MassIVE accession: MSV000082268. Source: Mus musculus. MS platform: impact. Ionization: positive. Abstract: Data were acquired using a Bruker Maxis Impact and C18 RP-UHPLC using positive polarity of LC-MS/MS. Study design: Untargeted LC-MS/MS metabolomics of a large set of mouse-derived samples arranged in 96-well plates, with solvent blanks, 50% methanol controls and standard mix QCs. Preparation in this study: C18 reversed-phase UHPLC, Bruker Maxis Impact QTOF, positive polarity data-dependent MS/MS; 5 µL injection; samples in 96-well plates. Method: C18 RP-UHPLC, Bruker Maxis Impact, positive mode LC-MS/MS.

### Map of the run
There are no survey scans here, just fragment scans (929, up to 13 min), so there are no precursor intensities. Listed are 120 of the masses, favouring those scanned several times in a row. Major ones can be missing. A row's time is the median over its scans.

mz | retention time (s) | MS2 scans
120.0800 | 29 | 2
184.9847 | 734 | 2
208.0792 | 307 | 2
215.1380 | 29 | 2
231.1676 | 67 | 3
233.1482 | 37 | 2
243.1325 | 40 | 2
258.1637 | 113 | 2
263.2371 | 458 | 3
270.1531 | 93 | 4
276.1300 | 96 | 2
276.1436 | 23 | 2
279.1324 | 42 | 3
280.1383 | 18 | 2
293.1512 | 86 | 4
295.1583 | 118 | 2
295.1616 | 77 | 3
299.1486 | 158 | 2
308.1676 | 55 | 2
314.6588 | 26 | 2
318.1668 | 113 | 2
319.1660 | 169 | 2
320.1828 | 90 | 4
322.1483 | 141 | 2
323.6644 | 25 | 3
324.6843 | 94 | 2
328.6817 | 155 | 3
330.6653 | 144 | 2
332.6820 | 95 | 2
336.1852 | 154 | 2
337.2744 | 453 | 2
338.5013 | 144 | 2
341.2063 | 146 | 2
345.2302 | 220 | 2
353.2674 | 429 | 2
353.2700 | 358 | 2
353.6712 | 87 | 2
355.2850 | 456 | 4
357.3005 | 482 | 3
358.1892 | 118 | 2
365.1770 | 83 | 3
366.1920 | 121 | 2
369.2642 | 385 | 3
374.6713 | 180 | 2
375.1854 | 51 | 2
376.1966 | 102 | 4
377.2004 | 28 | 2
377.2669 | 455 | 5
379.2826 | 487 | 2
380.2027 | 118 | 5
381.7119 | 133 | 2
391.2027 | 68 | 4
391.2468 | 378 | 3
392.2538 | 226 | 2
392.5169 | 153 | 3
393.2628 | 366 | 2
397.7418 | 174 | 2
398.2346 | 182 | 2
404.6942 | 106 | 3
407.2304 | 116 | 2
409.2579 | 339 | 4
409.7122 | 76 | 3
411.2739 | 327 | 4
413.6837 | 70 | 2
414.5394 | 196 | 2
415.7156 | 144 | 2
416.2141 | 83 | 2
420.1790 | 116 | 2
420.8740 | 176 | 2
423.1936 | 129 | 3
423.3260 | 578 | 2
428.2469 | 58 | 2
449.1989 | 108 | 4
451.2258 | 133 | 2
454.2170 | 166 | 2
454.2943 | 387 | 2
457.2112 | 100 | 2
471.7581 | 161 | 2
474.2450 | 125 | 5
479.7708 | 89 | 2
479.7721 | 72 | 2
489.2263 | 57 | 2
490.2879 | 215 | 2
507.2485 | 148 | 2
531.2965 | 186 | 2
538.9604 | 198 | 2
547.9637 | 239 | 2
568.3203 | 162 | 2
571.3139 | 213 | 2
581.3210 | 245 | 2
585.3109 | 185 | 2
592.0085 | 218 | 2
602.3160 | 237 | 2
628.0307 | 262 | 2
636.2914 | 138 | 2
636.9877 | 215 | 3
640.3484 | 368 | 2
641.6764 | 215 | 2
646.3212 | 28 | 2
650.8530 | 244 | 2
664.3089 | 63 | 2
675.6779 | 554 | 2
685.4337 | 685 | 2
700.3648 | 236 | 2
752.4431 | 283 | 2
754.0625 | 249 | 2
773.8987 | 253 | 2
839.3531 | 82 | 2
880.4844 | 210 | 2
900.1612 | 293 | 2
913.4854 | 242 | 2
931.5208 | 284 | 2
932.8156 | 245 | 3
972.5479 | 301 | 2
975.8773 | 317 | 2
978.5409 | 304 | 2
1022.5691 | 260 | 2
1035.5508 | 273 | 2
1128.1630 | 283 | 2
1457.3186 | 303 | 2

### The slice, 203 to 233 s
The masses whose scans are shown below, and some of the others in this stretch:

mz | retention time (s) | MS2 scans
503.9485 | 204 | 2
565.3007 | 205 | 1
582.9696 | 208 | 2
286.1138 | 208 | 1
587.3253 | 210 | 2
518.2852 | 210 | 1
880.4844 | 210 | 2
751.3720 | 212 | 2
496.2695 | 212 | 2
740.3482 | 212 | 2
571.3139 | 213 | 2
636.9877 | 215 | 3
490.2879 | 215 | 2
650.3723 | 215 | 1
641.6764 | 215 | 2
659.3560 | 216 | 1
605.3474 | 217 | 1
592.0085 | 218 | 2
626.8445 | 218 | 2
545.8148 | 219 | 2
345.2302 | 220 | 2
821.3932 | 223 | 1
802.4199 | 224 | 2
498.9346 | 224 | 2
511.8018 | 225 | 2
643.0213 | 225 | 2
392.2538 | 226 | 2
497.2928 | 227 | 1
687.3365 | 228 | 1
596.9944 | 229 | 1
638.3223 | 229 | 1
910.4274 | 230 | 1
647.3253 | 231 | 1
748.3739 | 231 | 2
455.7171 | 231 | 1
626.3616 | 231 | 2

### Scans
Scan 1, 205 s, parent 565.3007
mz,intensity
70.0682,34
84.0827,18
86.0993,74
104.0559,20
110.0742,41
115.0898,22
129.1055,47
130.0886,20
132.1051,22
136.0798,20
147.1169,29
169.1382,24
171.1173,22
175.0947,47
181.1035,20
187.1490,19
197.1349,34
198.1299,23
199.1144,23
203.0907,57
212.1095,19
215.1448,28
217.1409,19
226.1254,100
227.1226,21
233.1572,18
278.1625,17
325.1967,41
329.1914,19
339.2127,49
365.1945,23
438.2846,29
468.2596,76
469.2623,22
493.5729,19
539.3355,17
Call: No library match. No confident formula. Small ions: 171.1173 C13H15+, 147.1169 C11H15+.

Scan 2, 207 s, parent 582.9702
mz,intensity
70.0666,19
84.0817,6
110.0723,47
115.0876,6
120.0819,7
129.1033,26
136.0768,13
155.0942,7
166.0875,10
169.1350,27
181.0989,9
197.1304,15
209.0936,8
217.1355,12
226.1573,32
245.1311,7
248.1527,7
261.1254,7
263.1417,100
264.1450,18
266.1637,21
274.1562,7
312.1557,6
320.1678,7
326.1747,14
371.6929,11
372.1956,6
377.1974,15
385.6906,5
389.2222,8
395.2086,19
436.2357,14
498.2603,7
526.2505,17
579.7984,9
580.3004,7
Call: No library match. No confident formula. Small ions: 169.1350 C9H17N2O+, 115.0876 C5H11N2O+, 84.0817 C5H10N+, 70.0666 C4H8N+. Commonly read as 70.0666 (proline immonium), though other structures fit.

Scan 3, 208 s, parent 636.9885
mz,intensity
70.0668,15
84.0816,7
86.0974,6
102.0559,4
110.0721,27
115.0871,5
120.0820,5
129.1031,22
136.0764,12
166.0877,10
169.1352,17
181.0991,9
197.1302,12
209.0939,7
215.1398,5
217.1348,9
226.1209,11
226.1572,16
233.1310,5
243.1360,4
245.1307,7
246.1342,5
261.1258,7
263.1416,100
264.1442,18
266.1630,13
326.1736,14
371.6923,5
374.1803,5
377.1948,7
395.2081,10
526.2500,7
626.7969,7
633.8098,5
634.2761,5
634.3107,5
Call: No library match. No confident formula. Small ions: 169.1352 C9H17N2O+, 86.0974 C5H12N+, 84.0816 C5H10N+.

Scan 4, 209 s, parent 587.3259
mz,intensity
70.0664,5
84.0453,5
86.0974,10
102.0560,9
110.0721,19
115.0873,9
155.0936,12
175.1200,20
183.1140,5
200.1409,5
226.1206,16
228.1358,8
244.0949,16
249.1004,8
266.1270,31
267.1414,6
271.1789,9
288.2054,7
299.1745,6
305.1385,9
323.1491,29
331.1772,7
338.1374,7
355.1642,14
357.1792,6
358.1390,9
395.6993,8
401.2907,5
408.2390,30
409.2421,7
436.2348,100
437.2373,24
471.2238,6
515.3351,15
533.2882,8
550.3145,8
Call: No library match. No confident formula. Small ions: 115.0873 C5H11N2O+, 102.0560 C4H8NO2+, 86.0974 C5H12N+, 84.0453 C4H6NO+, 70.0664 C4H8N+.

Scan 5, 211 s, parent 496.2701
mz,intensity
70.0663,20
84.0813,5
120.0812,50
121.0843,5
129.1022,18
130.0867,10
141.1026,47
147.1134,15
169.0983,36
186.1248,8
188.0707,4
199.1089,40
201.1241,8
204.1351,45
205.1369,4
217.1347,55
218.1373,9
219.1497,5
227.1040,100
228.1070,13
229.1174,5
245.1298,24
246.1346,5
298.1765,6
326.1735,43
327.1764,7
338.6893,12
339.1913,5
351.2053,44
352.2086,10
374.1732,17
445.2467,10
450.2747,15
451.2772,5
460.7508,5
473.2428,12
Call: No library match. No confident formula. Small ions: 120.0812 C8H10N+, 70.0663 C4H8N+. Commonly read as 120.0812 (phenylalanine immonium), 70.0663 (proline immonium), though other structures fit.

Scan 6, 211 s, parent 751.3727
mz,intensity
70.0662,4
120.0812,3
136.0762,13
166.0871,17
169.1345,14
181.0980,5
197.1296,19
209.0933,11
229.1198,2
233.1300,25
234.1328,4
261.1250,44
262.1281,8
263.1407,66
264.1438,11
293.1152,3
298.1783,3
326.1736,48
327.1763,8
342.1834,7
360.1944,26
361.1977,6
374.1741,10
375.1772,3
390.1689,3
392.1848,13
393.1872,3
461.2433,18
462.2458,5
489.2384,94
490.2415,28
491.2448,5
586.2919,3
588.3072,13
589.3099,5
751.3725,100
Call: Likely CC(C)C(NC(=O)C1CCCN1C(=O)C(N)Cc1ccc(O)cc1)C(=O)NC(CCC(=O)O)C(=O)N1CCCC1C(=O)NC(Cc1ccccc1)C(=O)O or a close isomer (C38H50N6O10, [M+H]+). Estimated probability 0.75.
Annotated peaks:
  70.0662 = C4H8N+
  136.0762 = C8H10NO+
  166.0871 = C9H12NO2+
  169.1345 = C9H17N2O+
  181.0980 = C9H13N2O2+
  197.1296 = C10H17N2O2+
  209.0933 = C10H13N2O3+
  233.1300 = C13H17N2O2+
  751.3725 = C38H51N6O10+ (precursor)

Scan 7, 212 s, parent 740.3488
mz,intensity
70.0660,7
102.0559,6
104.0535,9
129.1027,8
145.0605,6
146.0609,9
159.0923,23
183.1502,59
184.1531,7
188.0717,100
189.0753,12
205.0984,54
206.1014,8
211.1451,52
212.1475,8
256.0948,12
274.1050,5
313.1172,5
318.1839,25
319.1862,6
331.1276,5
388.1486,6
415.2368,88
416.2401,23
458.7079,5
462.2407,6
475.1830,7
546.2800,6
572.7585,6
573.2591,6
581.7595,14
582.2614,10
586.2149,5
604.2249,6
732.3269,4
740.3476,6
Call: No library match. No confident formula. Small ions: 102.0559 C4H8NO2+, 70.0660 C4H8N+.

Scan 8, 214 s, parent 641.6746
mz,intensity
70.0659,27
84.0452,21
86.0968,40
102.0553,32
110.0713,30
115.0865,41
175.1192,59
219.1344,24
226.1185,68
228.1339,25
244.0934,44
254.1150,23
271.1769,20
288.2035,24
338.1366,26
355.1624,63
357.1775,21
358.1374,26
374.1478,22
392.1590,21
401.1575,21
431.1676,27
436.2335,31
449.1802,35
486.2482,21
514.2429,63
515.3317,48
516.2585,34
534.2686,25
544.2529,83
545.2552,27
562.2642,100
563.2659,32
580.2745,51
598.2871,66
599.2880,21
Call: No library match. No confident formula. Small ions: 115.0865 C5H11N2O+, 102.0553 C4H8NO2+, 86.0968 C5H12N+, 84.0452 C4H6NO+, 70.0659 C4H8N+. Commonly read as 86.0968 (leucine or isoleucine immonium), 84.0452 (glutamate or glutamine fragment), 70.0659 (proline immonium), though other structures fit.

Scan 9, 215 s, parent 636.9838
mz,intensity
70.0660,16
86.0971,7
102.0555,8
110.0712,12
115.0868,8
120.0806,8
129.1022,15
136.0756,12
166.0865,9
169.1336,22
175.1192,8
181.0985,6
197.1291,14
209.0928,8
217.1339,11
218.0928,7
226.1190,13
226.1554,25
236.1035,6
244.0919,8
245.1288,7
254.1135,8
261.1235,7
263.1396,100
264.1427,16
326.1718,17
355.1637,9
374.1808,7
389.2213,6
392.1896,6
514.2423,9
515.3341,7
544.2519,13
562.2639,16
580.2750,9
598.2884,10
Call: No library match. No confident formula. Small ions: 115.0868 C5H11N2O+, 102.0555 C4H8NO2+, 86.0971 C5H12N+, 70.0660 C4H8N+. Commonly read as 70.0660 (proline immonium), though other structures fit.

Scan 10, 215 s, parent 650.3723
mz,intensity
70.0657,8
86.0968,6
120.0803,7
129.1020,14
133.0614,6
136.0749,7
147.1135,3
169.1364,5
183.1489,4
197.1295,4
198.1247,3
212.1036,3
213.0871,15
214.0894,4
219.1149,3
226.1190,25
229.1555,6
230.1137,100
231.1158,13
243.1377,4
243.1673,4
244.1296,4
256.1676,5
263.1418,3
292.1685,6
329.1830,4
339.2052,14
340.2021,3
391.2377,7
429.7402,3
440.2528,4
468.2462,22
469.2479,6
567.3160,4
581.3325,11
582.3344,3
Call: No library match. No confident formula. Small ions: 86.0968 C5H12N+, 70.0657 C4H8N+.

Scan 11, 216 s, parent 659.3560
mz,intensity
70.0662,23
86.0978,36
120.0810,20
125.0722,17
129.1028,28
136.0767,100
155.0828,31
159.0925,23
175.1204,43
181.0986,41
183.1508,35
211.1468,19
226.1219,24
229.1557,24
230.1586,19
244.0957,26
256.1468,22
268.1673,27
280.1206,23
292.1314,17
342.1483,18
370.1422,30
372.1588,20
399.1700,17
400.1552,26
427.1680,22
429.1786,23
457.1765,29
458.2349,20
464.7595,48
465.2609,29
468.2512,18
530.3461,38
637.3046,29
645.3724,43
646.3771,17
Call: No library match. No confident formula. Small ions: 125.0722 C6H9N2O+, 120.0810 C8H10N+, 86.0978 C5H12N+, 70.0662 C4H8N+. Commonly read as 120.0810 (phenylalanine immonium), 86.0978 (leucine or isoleucine immonium), 70.0662 (proline immonium), though other structures fit.

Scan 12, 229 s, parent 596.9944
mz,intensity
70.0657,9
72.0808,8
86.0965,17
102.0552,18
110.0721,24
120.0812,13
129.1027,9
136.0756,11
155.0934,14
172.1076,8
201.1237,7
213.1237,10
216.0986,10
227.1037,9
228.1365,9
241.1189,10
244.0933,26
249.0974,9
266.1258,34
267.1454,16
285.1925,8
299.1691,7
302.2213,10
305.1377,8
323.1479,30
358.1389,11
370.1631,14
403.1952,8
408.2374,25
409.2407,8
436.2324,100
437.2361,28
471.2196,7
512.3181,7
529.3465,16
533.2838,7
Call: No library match. No confident formula. Small ions: 120.0812 C8H10N+, 102.0552 C4H8NO2+, 86.0965 C5H12N+, 72.0808 C4H10N+, 70.0657 C4H8N+. Commonly read as 86.0965 (leucine or isoleucine immonium), though other structures fit.

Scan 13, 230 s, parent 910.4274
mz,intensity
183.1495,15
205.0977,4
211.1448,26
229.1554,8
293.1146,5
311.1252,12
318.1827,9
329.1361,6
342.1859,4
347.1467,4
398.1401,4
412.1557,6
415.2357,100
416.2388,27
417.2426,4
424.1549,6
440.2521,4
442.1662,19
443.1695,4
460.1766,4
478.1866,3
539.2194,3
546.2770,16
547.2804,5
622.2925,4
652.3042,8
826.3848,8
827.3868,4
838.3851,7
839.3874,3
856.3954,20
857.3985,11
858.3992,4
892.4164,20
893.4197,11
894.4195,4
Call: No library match. No confident formula. Neutral losses: H2O to 892.4164, 3 H2O to 856.3954.

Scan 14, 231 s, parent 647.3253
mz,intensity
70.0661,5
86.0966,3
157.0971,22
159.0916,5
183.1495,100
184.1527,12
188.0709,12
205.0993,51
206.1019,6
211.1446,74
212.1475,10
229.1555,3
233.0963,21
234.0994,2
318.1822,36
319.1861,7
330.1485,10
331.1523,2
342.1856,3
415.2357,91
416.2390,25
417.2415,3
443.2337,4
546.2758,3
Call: Likely formula C31H46N6O7S ([M+H]+, ion C31H47N6O7S+). Estimated probability 0.99.
Annotated peaks:
  70.0661 = C4H8N+
  157.0971 = C7H13N2O2+
  159.0916 = C10H11N2+
  183.1495 = C10H19N2O+
  188.0709 = C11H10NO2+
  211.1446 = C11H19N2O2+

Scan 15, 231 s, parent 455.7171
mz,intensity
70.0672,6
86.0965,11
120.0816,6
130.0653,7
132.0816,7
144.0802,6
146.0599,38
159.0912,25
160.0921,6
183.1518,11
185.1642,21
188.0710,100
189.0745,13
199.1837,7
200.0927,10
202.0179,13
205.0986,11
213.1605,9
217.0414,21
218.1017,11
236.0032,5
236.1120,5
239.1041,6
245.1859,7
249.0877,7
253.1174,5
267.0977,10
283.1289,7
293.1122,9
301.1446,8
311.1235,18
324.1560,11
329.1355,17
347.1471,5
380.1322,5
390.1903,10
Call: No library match. No confident formula. Small ions: 132.0816 C9H10N+, 130.0653 C9H8N+, 120.0816 C8H10N+, 86.0965 C5H12N+.

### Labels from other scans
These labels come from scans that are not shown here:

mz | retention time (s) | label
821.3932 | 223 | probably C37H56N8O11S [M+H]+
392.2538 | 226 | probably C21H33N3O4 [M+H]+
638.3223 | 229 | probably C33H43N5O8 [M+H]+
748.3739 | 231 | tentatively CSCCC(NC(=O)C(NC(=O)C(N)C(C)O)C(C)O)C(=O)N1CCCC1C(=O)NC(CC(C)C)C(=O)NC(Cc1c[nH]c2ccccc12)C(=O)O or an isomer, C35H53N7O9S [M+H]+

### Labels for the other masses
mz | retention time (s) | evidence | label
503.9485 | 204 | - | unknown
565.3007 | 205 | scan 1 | unknown
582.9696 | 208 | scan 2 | unknown
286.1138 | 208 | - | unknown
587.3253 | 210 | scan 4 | unknown
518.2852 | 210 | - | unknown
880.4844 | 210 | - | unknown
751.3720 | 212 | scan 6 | likely CC(C)C(NC(=O)C1CCCN1C(=O)C(N)Cc1ccc(O)cc1)C(=O)NC(CCC(=O)O)C(=O)N1CCCC1C(=O)NC(Cc1ccccc1)C(=O)O or an isomer, C38H50N6O10 [M+H]+
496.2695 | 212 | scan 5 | unknown
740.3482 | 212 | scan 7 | unknown
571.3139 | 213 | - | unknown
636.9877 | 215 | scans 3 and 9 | unknown
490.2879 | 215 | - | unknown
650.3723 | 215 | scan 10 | unknown
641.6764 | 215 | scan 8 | unknown
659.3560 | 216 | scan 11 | unknown
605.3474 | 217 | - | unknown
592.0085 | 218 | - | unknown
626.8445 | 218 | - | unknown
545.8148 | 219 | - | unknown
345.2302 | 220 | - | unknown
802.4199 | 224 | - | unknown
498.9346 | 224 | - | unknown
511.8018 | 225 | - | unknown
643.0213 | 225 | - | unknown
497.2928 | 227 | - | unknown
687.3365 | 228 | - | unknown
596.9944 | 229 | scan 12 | unknown
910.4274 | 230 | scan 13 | unknown
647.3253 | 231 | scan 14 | probably C31H46N6O7S [M+H]+
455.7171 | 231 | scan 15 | unknown
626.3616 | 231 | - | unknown